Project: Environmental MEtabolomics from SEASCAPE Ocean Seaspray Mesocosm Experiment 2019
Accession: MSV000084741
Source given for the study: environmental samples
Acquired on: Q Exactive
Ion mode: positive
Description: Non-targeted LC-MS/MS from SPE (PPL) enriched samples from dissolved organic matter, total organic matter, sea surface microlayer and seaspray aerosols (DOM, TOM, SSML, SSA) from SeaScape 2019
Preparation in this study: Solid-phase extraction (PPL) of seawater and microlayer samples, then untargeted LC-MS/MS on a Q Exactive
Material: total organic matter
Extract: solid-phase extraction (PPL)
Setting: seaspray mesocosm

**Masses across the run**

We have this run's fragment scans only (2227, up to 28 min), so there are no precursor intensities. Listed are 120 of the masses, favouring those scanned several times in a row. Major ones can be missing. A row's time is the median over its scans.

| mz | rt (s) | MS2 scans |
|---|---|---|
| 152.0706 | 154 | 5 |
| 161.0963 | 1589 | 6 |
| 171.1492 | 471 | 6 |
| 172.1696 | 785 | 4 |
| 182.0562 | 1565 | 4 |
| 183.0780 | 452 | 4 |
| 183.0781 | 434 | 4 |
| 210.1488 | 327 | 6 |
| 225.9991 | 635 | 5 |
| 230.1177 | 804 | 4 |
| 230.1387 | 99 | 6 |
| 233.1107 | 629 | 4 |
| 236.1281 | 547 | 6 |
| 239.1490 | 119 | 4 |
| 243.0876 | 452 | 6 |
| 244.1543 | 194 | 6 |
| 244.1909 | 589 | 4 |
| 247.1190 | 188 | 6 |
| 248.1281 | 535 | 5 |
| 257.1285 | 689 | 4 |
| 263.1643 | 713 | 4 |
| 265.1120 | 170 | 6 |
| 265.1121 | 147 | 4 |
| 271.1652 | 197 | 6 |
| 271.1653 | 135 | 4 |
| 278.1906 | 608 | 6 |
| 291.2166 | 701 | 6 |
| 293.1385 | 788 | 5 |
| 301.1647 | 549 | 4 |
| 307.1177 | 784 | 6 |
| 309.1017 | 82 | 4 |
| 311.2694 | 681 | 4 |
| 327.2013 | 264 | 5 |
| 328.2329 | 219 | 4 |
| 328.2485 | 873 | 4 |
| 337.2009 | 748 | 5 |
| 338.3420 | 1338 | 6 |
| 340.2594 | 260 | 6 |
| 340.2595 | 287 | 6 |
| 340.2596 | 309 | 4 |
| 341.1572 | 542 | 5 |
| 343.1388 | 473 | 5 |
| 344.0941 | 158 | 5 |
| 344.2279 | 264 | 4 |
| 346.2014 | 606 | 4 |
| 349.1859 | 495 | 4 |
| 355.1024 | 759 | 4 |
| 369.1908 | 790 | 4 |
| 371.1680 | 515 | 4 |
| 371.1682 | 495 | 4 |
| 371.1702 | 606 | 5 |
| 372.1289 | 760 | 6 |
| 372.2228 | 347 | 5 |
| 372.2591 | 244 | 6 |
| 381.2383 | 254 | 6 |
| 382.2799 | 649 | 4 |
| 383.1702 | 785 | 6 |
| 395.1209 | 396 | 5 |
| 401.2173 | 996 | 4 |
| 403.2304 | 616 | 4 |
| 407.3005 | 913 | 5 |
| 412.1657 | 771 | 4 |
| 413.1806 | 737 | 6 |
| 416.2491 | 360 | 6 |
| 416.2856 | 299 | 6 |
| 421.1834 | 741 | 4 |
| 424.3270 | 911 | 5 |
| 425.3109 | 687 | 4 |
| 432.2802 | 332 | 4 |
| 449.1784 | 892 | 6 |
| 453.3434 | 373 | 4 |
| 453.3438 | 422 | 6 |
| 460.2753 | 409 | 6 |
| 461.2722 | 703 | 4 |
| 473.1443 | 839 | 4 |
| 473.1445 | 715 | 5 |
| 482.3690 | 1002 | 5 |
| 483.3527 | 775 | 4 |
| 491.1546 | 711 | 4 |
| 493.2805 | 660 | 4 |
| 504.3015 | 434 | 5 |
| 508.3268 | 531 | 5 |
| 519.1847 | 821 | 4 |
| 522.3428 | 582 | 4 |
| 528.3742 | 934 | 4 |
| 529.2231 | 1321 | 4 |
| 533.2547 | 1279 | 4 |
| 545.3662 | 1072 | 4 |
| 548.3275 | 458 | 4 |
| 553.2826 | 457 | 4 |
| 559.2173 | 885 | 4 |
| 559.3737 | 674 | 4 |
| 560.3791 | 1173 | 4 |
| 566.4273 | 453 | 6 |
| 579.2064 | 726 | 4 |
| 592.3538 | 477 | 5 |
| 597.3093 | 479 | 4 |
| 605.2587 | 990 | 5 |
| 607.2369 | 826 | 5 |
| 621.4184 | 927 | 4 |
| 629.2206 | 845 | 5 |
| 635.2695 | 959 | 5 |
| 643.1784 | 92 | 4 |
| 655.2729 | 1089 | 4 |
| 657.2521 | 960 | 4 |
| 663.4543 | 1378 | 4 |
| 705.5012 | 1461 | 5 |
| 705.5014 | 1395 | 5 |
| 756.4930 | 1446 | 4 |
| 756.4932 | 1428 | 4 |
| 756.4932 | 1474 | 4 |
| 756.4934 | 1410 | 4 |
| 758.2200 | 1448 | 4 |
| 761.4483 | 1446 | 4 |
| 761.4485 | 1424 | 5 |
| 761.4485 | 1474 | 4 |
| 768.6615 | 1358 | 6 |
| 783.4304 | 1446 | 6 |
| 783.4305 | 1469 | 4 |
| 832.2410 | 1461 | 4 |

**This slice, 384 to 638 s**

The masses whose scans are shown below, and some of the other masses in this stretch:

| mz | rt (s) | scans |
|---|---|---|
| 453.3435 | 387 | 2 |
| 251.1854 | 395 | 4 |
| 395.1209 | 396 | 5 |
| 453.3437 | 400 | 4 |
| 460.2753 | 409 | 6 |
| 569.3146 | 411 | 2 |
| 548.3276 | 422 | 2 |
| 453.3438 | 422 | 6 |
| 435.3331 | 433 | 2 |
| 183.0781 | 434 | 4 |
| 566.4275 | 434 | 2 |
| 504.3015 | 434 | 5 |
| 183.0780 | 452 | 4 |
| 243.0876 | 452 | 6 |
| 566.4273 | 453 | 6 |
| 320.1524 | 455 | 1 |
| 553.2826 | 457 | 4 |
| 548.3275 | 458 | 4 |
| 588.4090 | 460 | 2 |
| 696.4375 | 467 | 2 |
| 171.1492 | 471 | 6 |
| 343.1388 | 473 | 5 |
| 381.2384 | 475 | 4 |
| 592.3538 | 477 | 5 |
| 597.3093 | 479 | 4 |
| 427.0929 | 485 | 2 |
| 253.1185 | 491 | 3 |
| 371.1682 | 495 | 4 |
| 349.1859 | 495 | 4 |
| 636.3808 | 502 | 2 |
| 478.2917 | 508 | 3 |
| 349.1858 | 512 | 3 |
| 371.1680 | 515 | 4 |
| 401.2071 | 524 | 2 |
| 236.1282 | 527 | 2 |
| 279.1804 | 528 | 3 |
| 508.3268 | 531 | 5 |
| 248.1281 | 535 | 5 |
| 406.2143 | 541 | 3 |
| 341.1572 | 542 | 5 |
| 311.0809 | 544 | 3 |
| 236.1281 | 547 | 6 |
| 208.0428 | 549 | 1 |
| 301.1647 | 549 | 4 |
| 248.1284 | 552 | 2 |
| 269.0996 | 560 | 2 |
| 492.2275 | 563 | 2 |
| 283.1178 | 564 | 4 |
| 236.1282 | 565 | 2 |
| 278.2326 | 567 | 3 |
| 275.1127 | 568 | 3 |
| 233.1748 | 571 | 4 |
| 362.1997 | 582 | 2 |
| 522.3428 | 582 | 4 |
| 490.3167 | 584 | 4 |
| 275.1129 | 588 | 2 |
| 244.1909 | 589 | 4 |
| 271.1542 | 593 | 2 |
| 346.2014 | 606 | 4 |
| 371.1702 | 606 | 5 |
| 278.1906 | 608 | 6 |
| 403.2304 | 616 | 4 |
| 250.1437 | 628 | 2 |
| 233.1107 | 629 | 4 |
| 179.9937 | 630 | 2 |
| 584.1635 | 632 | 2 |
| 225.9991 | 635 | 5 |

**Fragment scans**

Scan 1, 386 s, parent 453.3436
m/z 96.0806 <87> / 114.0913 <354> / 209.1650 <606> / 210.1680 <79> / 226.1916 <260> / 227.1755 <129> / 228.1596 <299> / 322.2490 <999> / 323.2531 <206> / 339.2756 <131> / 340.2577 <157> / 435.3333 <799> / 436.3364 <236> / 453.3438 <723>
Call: The ion is C24H45N4O4+. (p = 0.98).
Peak assignments: 96.0806 C6H10N+ | 114.0913 C6H12NO+ | 209.1650 C12H21N2O+ | 226.1916 C12H24N3O+ | 227.1755 C12H23N2O2+ | 228.1596 C12H22NO3+ | 322.2490 C18H32N3O2+ (C6H13NO2 lost) | 339.2756 C18H35N4O2+ (C6H10O2 lost) | 435.3333 C24H43N4O3+ (H2O lost) | 453.3438 precursor

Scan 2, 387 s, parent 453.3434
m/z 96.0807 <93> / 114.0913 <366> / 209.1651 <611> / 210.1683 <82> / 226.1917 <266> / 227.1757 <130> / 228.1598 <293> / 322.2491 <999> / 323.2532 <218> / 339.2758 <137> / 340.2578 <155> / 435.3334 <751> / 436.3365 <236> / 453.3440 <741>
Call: The ion is C24H45N4O4+. (p = 0.98).
Peak assignments: 96.0807 C6H10N+ | 114.0913 C6H12NO+ | 209.1651 C12H21N2O+ | 226.1917 C12H24N3O+ | 227.1757 C12H23N2O2+ | 228.1598 C12H22NO3+ | 322.2491 C18H32N3O2+ (C6H13NO2 lost) | 339.2758 C18H35N4O2+ (C6H10O2 lost) | 435.3334 C24H43N4O3+ (H2O lost) | 453.3440 precursor

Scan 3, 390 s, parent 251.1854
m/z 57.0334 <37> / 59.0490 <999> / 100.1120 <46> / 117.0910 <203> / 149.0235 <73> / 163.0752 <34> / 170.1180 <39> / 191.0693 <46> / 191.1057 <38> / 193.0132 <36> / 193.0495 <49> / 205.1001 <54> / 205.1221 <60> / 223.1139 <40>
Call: Likely formula C12H26O5 ([M+H]+, ion C12H27O5+). (p = 0.96). Likely class: Organooxygen compounds.
Peak assignments: 59.0490 C3H7O+ (C9H20O4 lost) | 117.0910 C6H13O2+ (C6H14O3 lost)
Ranked candidates for C12H26O5 [M+H]+: Tetrapropylene glycol, CC(O)COC(C)COC(C)COC(C)CO 0.48 | CC(O)COC(C)COCC(C)OCC(C)O 0.04 | 1-[2-[2-(2-hydroxypropoxy)propoxy]propoxy]propan-2-ol, CC(O)COCC(C)OCC(C)OCC(C)O 0.03 | something else 0.45

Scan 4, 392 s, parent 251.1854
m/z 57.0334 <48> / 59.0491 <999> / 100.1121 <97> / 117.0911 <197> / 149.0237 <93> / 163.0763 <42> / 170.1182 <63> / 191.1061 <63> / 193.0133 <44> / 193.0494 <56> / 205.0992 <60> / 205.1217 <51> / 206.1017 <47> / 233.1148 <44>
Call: Likely formula C12H26O5 ([M+H]+, ion C12H27O5+). (p = 0.96). Likely class: Organooxygen compounds.
Peak assignments: 57.0334 C3H5O+ | 59.0491 C3H7O+ (C9H20O4 lost) | 117.0911 C6H13O2+ (C6H14O3 lost)
Ranked candidates for C12H26O5 [M+H]+: Tetrapropylene glycol, CC(O)COC(C)COC(C)COC(C)CO 0.48 | CC(O)COC(C)COCC(C)OCC(C)O 0.04 | something else 0.48

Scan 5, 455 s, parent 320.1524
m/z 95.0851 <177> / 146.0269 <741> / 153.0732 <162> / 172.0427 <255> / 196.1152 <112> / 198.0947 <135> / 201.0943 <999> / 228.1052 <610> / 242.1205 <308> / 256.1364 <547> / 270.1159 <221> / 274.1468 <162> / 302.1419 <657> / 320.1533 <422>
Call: Likely formula C14H25NO5S ([M+H]+, ion C14H26NO5S+). (p = 0.94). Likely class: Carboxylic acids and derivatives.
Peak assignments: 95.0851 C7H11+ | 146.0269 C5H8NO2S+ (C9H18O3 lost) | 153.0732 C9H13S+ (C5H13NO5 lost) | 172.0427 C7H10NO2S+ (C7H16O3 lost) | 196.1152 C11H18NS+ (C3H8O5 lost) | 198.0947 C10H16NOS+ (C4H10O4 lost) | 201.0943 C10H17O2S+ (C4H9NO3 lost) | 228.1052 C11H18NO2S+ (C3H8O3 lost) | 242.1205 C12H20NO2S+ (C2H6O3 lost) | 256.1364 C13H22NO2S+ (CH2O2 + H2O lost) | 270.1159 C13H20NO3S+ | 274.1468 C13H24NO3S+ (CH2O2 lost) | 302.1419 C14H24NO4S+ (H2O lost) | 320.1533 precursor

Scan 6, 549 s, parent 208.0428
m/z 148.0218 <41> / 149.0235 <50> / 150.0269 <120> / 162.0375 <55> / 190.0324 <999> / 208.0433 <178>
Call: Likely formula C10H9NO2S ([M+H]+, ion C10H10NO2S+). (p = 0.91).
Peak assignments: 148.0218 C8H6NS+ (C2H4O2 lost) | 162.0375 C9H8NS+ (CH2O2 lost) | 190.0324 C10H8NOS+ (H2O lost) | 208.0433 precursor

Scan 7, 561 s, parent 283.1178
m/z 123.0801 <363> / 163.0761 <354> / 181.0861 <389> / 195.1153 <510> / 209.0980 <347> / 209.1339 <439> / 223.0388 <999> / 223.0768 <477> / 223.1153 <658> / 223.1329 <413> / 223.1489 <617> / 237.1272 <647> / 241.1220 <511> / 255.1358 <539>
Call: Tentative composition C14H19O6+. This scan alone may not settle the call.

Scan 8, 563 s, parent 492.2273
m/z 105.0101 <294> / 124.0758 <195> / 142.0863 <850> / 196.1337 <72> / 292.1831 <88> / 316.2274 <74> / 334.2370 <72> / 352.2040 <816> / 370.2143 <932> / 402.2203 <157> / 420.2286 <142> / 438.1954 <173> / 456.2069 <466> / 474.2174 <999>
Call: Neutral losses: H2O to 474.2174, 2 H2O to 456.2069, 3 H2O to 438.1954. By mass alone: 142.0863 C7H12NO2+, 124.0758 C7H10NO+.

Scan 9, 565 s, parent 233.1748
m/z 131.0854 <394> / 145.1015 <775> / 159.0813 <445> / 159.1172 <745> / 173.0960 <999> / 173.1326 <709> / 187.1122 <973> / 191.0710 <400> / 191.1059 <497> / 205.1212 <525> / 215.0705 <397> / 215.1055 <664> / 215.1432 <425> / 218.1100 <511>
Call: Unassigned.

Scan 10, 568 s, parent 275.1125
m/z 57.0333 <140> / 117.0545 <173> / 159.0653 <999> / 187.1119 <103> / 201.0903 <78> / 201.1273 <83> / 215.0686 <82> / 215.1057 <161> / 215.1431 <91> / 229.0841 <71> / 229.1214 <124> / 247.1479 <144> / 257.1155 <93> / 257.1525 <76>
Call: Tentative composition C12H19O7+. (p = 0.57).
Peak assignments: 57.0333 C3H5O+ | 117.0545 C5H9O3+ (C7H10O4 lost) | 159.0653 C7H11O4+ (C5H8O3 lost)
Ranked candidates for C12H18O7 [M+H]+: 2,3-diacetyloxypropyl 4-oxopentanoate, CC(=O)CCC(=O)OCC(COC(C)=O)OC(C)=O 0.09 | CC(=O)CCC(=O)OC(COC(C)=O)COC(C)=O (in silico) 0.08 | something else 0.83

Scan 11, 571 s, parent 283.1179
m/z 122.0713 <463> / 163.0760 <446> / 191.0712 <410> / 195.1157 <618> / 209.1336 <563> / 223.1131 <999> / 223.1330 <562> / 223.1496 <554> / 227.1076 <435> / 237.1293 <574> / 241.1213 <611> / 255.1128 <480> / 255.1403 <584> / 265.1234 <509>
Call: Tentative composition C14H19O6+. This scan alone may not settle the call.

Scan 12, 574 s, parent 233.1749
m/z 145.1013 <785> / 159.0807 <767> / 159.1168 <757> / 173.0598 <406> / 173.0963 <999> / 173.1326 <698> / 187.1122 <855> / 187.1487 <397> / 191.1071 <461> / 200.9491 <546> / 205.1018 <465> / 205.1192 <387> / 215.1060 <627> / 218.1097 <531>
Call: Unknown.

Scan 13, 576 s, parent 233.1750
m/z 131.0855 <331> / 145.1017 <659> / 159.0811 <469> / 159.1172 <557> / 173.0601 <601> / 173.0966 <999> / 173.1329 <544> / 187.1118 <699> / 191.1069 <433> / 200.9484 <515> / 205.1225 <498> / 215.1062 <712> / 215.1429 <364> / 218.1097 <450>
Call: No confident match or formula.

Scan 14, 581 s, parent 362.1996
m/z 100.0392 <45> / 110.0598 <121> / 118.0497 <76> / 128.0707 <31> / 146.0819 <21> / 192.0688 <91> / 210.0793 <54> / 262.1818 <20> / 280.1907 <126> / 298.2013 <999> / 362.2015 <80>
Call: Tentative formulas, best first: C17H32NO5S+ 0.54. Top candidate: [M+H]+ of C17H31NO5S. Assuming C17H32NO5S+: assigned ions: 298.2013 C16H28NO4+, 280.1907 C16H26NO3+, 210.0793 C7H16NO4S+, 192.0688 C7H14NO3S+, 118.0497 C4H8NO3+, 110.0598 C6H8NO+, 100.0392 C4H6NO2+.

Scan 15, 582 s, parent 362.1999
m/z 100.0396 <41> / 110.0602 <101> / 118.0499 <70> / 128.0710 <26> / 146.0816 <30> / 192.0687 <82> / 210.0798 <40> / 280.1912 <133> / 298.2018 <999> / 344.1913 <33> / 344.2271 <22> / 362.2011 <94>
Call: Formula C17H31NO5S ([M+H]+), rings plus double bonds: 3. No structure assigned.
Peak assignments: 100.0396 C4H6NO2+ | 110.0602 C6H8NO+ | 118.0499 C4H8NO3+ | 192.0687 C7H14NO3S+ (C10H18O2 lost) | 210.0798 C7H16NO4S+ (C10H16O lost) | 280.1912 C16H26NO3+ | 298.2018 C16H28NO4+ (CH4OS lost) | 362.2011 precursor

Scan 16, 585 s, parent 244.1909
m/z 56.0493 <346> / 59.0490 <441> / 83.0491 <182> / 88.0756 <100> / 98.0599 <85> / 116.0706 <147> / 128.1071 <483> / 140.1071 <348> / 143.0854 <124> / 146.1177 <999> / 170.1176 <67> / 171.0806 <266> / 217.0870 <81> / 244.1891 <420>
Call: Tentatively CC(C)(O)CON1C(C)(C)CC(=O)CC1(C)C (C13H25NO3, [M+H]+). (p = 0.62).
Peak assignments: 56.0493 C3H6N+ (C10H20O3 lost) | 59.0490 C3H7O+ (C10H19NO2 lost) | 83.0491 C5H7O+ (C8H19NO2 lost) | 88.0756 C4H10NO+ (C9H16O2 lost) | 98.0599 C5H8NO+ (C8H18O2 lost) | 116.0706 C5H10NO2+ (C8H16O lost) | 128.1071 C7H14NO+ (C6H12O2 lost) | 140.1071 C8H14NO+ (C5H12O2 lost) | 146.1177 C7H16NO2+ (C6H10O lost) | 170.1176 C9H16NO2+ (C4H10O lost) | 244.1891 precursor
Ranked candidates for C13H25NO3 [M+H]+: CC(C)(O)CON1C(C)(C)CC(=O)CC1(C)C 0.62 | CC(C)(O)CON1CCC(=O)C(C)(C)C1(C)C 0.07 | something else 0.31

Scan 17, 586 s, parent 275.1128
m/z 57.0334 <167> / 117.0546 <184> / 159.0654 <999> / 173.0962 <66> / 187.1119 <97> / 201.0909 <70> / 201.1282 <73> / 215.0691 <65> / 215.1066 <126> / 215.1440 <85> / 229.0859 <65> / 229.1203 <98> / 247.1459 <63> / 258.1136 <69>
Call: Tentative composition C12H19O7+. (p = 0.57).
Peak assignments: 57.0334 C3H5O+ | 117.0546 C5H9O3+ (C7H10O4 lost) | 159.0654 C7H11O4+ (C5H8O3 lost)
Ranked candidates for C12H18O7 [M+H]+: 2,3-diacetyloxypropyl 4-oxopentanoate, CC(=O)CCC(=O)OCC(COC(C)=O)OC(C)=O 0.09 | CC(=O)CCC(=O)OC(COC(C)=O)COC(C)=O (in silico) 0.08 | something else 0.83

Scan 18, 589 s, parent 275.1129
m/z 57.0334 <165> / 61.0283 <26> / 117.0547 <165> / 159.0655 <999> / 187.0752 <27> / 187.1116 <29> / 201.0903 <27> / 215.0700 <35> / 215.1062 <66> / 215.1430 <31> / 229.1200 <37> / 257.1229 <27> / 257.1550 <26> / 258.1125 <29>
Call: Tentative composition C12H19O7+. (p = 0.57).
Peak assignments: 57.0334 C3H5O+ | 117.0547 C5H9O3+ (C7H10O4 lost) | 159.0655 C7H11O4+ (C5H8O3 lost)
Ranked candidates for C12H18O7 [M+H]+: 2,3-diacetyloxypropyl 4-oxopentanoate, CC(=O)CCC(=O)OCC(COC(C)=O)OC(C)=O 0.09 | CC(=O)CCC(=O)OC(COC(C)=O)COC(C)=O (in silico) 0.08 | something else 0.83

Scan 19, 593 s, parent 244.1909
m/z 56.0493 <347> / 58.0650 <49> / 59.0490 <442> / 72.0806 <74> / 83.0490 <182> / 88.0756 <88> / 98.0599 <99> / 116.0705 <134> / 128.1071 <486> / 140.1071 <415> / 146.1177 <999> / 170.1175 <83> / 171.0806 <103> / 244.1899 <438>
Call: Tentatively CC(C)(O)CON1C(C)(C)CC(=O)CC1(C)C (C13H25NO3, [M+H]+). (p = 0.63).
Peak assignments: 56.0493 C3H6N+ (C10H20O3 lost) | 58.0650 C3H8N+ (C10H18O3 lost) | 59.0490 C3H7O+ (C10H19NO2 lost) | 72.0806 C4H10N+ (C9H16O3 lost) | 83.0490 C5H7O+ (C8H19NO2 lost) | 88.0756 C4H10NO+ (C9H16O2 lost) | 98.0599 C5H8NO+ (C8H18O2 lost) | 116.0705 C5H10NO2+ (C8H16O lost) | 128.1071 C7H14NO+ (C6H12O2 lost) | 140.1071 C8H14NO+ (C5H12O2 lost) | 146.1177 C7H16NO2+ (C6H10O lost) | 170.1175 C9H16NO2+ (C4H10O lost) | 244.1899 precursor
Ranked candidates for C13H25NO3 [M+H]+: CC(C)(O)CON1C(C)(C)CC(=O)CC1(C)C 0.63 | CC(C)(O)CON1CCC(=O)C(C)(C)C1(C)C 0.07 | something else 0.30

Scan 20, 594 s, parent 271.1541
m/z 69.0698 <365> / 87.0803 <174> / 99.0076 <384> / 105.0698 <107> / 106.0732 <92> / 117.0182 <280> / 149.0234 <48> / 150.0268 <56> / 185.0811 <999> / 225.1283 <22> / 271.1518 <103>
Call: Tentative composition C14H23O5+. (p = 0.57).
Peak assignments: 69.0698 C5H9+ | 87.0803 C5H11O+ (C9H12O4 lost) | 99.0076 C4H3O3+ (C10H20O2 lost) | 105.0698 C8H9+ (C6H14O5 lost) | 117.0182 C4H5O4+ (C10H18O lost) | 149.0234 C8H5O3+ | 185.0811 C9H13O4+ (C5H10O lost) | 271.1518 precursor

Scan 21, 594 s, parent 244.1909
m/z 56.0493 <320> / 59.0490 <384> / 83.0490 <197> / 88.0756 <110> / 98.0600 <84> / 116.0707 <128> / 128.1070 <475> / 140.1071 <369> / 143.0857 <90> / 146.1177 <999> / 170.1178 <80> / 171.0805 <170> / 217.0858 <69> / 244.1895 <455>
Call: Tentatively CC(C)(O)CON1C(C)(C)CC(=O)CC1(C)C (C13H25NO3, [M+H]+). (p = 0.63).
Peak assignments: 56.0493 C3H6N+ (C10H20O3 lost) | 59.0490 C3H7O+ (C10H19NO2 lost) | 83.0490 C5H7O+ (C8H19NO2 lost) | 88.0756 C4H10NO+ (C9H16O2 lost) | 98.0600 C5H8NO+ (C8H18O2 lost) | 116.0707 C5H10NO2+ (C8H16O lost) | 128.1070 C7H14NO+ (C6H12O2 lost) | 140.1071 C8H14NO+ (C5H12O2 lost) | 146.1177 C7H16NO2+ (C6H10O lost) | 170.1178 C9H16NO2+ (C4H10O lost) | 244.1895 precursor
Ranked candidates for C13H25NO3 [M+H]+: CC(C)(O)CON1C(C)(C)CC(=O)CC1(C)C 0.63 | CC(C)(O)CON1CCC(=O)C(C)(C)C1(C)C 0.07 | something else 0.30

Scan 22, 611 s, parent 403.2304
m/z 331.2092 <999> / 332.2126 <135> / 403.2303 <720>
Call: Likely formula C18H36O8 ([M+Na]+, ion C18H36NaO8+). (p = 0.85).
Peak assignments: 331.2092 C15H32NaO6+ (C3H4O2 lost) | 403.2303 precursor

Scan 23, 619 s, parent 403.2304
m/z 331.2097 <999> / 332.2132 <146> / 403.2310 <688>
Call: Likely formula C18H36O8 ([M+Na]+, ion C18H36NaO8+). (p = 0.85).
Peak assignments: 331.2097 C15H32NaO6+ (C3H4O2 lost) | 403.2310 precursor

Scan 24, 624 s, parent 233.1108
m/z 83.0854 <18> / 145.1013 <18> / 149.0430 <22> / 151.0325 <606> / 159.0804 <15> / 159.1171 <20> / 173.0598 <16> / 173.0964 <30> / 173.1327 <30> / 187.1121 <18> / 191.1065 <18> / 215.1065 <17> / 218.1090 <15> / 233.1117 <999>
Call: [M+H]+ of C13H16N2S; a weak lead is N-Cyclohexyl-1,3-benzothiazol-2-amine, c1ccc2sc(NC3CCCCC3)nc2c1 or something close to it. This scan alone may not settle the call. (p = 0.54).
Peak assignments: 151.0325 C7H7N2S+ (C6H10 lost) | 173.1327 C13H17+ (N2S lost) | 233.1117 precursor
Ranked candidates for C13H16N2S [M+H]+: N-Cyclohexyl-1,3-benzothiazol-2-amine, c1ccc2sc(NC3CCCCC3)nc2c1 0.31 | 3-cyclohexyl-1H-benzimidazole-2-thione, S=c1[nH]c2ccccc2n1C1CCCCC1 0.03 | something else 0.66

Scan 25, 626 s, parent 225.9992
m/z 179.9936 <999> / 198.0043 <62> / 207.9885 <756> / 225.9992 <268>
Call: [M+H]+ of C9H7NO2S2, probably 2-(1,3-benzothiazol-2-ylsulfanyl)acetic acid, O=C(O)CSc1nc2ccccc2s1. (p = 0.79). Likely class: Benzothiazoles.
Peak assignments: 179.9936 C8H6NS2+ (CH2O2 lost) | 198.0043 C8H8NOS2+ (CO lost) | 207.9885 C9H6NOS2+ (H2O lost) | 225.9992 precursor
Ranked candidates for C9H7NO2S2 [M+H]+: 2-(1,3-benzothiazol-2-ylsulfanyl)acetic acid, O=C(O)CSc1nc2ccccc2s1 0.79 | something else 0.21

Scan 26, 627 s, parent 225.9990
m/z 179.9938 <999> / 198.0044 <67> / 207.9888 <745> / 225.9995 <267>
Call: [M+H]+ of C9H7NO2S2, probably 2-(1,3-benzothiazol-2-ylsulfanyl)acetic acid, O=C(O)CSc1nc2ccccc2s1. (p = 0.79). Likely class: Benzothiazoles.
Peak assignments: 179.9938 C8H6NS2+ (CH2O2 lost) | 198.0044 C8H8NOS2+ (CO lost) | 207.9888 C9H6NOS2+ (H2O lost) | 225.9995 precursor
Ranked candidates for C9H7NO2S2 [M+H]+: 2-(1,3-benzothiazol-2-ylsulfanyl)acetic acid, O=C(O)CSc1nc2ccccc2s1 0.79 | something else 0.21

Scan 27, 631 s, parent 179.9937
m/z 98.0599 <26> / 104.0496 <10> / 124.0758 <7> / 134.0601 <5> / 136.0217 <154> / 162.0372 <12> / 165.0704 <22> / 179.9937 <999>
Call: Tentative composition C8H6NS2+. May be an in-source fragment. (p = 0.57).
Peak assignments: 104.0496 C7H6N+ (CS2 lost) | 136.0217 C7H6NS+ (CS lost) | 179.9937 precursor

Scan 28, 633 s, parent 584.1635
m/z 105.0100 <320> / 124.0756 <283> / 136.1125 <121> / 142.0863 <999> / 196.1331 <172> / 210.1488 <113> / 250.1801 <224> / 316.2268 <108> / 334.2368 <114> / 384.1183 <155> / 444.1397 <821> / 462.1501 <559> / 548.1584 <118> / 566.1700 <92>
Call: By mass alone: 142.0863 C7H12NO2+, 136.1125 C9H14N+, 124.0756 C7H10NO+.

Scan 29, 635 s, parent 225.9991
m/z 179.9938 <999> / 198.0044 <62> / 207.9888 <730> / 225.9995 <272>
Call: [M+H]+ of C9H7NO2S2, probably 2-(1,3-benzothiazol-2-ylsulfanyl)acetic acid, O=C(O)CSc1nc2ccccc2s1. (p = 0.79). Likely class: Benzothiazoles.
Peak assignments: 179.9938 C8H6NS2+ (CH2O2 lost) | 198.0044 C8H8NOS2+ (CO lost) | 207.9888 C9H6NOS2+ (H2O lost) | 225.9995 precursor
Ranked candidates for C9H7NO2S2 [M+H]+: 2-(1,3-benzothiazol-2-ylsulfanyl)acetic acid, O=C(O)CSc1nc2ccccc2s1 0.79 | something else 0.21

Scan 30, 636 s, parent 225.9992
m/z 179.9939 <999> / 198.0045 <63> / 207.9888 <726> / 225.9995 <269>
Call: [M+H]+ of C9H7NO2S2, probably 2-(1,3-benzothiazol-2-ylsulfanyl)acetic acid, O=C(O)CSc1nc2ccccc2s1. (p = 0.79). Likely class: Benzothiazoles.
Peak assignments: 179.9939 C8H6NS2+ (CH2O2 lost) | 198.0045 C8H8NOS2+ (CO lost) | 207.9888 C9H6NOS2+ (H2O lost) | 225.9995 precursor
Ranked candidates for C9H7NO2S2 [M+H]+: 2-(1,3-benzothiazol-2-ylsulfanyl)acetic acid, O=C(O)CSc1nc2ccccc2s1 0.79 | something else 0.21

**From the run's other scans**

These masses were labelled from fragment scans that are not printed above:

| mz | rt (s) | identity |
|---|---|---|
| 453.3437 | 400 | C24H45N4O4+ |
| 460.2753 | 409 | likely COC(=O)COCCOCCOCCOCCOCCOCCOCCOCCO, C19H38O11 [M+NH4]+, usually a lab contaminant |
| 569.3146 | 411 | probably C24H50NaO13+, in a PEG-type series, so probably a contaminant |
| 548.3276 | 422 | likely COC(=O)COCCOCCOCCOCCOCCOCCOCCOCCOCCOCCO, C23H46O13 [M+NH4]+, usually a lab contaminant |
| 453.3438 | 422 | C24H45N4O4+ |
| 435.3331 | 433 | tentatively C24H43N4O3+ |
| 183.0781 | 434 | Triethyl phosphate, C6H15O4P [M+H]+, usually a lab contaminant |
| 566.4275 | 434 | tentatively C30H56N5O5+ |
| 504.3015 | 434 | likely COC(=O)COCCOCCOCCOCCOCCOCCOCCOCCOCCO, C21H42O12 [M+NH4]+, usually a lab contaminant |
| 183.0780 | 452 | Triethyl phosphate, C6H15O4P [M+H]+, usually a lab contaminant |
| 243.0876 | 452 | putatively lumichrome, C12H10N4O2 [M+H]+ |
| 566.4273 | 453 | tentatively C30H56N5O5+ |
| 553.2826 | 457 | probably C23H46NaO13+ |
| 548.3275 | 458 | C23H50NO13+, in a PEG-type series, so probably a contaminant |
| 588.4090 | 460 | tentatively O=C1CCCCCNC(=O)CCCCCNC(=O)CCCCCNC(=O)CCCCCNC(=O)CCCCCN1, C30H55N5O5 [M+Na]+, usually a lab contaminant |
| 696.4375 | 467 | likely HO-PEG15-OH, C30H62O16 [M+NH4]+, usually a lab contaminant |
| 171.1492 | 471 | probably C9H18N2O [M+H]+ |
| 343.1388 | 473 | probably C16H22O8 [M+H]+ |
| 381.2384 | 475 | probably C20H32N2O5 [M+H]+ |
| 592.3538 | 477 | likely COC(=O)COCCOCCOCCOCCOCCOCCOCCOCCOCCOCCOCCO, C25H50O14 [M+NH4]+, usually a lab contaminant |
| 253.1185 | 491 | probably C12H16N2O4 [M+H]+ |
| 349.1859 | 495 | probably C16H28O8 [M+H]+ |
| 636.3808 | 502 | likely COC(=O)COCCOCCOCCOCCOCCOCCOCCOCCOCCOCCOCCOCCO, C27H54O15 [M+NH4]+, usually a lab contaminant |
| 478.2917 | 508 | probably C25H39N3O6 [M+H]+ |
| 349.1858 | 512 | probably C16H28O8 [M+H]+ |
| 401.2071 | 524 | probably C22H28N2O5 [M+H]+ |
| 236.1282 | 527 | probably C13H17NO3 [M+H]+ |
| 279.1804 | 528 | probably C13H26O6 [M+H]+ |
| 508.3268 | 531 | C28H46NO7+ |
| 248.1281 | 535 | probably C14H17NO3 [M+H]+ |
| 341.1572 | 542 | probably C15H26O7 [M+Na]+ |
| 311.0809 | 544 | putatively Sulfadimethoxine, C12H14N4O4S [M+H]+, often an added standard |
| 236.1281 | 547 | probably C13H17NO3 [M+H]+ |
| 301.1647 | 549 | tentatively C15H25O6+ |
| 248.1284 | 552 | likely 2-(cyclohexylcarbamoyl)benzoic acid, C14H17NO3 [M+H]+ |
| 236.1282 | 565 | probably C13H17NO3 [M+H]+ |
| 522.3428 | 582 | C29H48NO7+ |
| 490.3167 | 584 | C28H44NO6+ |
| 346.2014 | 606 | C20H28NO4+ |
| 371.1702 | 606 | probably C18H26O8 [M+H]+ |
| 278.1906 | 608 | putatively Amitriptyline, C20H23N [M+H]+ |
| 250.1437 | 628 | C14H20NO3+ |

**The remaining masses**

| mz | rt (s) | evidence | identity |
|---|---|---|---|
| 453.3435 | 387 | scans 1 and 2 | C24H45N4O4+ |
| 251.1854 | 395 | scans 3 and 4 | probably C12H26O5 [M+H]+ |
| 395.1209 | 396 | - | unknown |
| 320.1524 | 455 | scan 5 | probably C14H25NO5S [M+H]+ |
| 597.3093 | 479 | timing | probably [M+Na]+ of the molecule that gives 592.3538 (likely COC(=O)COCCOCCOCCOCCOCCOCCOCCOCCOCCOCCOCCO), usually a lab contaminant |
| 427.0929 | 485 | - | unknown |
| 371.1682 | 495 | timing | probably [M+Na]+ of the molecule that gives 349.1859 (C16H28O8) |
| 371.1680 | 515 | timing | probably [M+Na]+ of the molecule that gives 349.1858 (C16H28O8) |
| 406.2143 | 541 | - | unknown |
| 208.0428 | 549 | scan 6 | probably C10H9NO2S [M+H]+ |
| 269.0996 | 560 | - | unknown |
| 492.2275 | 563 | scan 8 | unknown |
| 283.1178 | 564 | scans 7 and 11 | tentatively C14H19O6+ |
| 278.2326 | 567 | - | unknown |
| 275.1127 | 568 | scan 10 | tentatively C12H19O7+ |
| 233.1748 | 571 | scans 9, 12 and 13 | unknown |
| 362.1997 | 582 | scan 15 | probably C17H31NO5S [M+H]+ |
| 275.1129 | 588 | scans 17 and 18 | tentatively C12H19O7+ |
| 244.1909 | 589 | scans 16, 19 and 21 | tentatively CC(C)(O)CON1C(C)(C)CC(=O)CC1(C)C, C13H25NO3 [M+H]+, usually a lab contaminant |
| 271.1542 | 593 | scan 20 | tentatively C14H23O5+ |
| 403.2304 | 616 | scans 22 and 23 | probably C18H36O8 [M+Na]+ |
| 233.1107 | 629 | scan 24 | tentatively N-Cyclohexyl-1,3-benzothiazol-2-amine or an isomer, C13H16N2S [M+H]+, usually a lab contaminant |
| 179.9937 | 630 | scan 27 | tentatively C8H6NS2+ |
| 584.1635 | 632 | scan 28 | unknown |
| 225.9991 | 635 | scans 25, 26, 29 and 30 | likely 2-(1,3-benzothiazol-2-ylsulfanyl)acetic acid, C9H7NO2S2 [M+H]+, usually a lab contaminant |

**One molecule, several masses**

- At 477 s, 2 masses probably come from one molecule, likely COC(=O)COCCOCCOCCOCCOCCOCCOCCOCCOCCOCCOCCO (C25H50O14), usually a lab contaminant: 592.3538 [M+NH4]+ and 597.3093 [M+Na]+.
- At 495 s, 2 masses probably come from one molecule, C16H28O8: 349.1859 [M+H]+ and 371.1682 [M+Na]+.
- At 512 s, 2 masses probably come from one molecule, C16H28O8: 349.1858 [M+H]+ and 371.1680 [M+Na]+.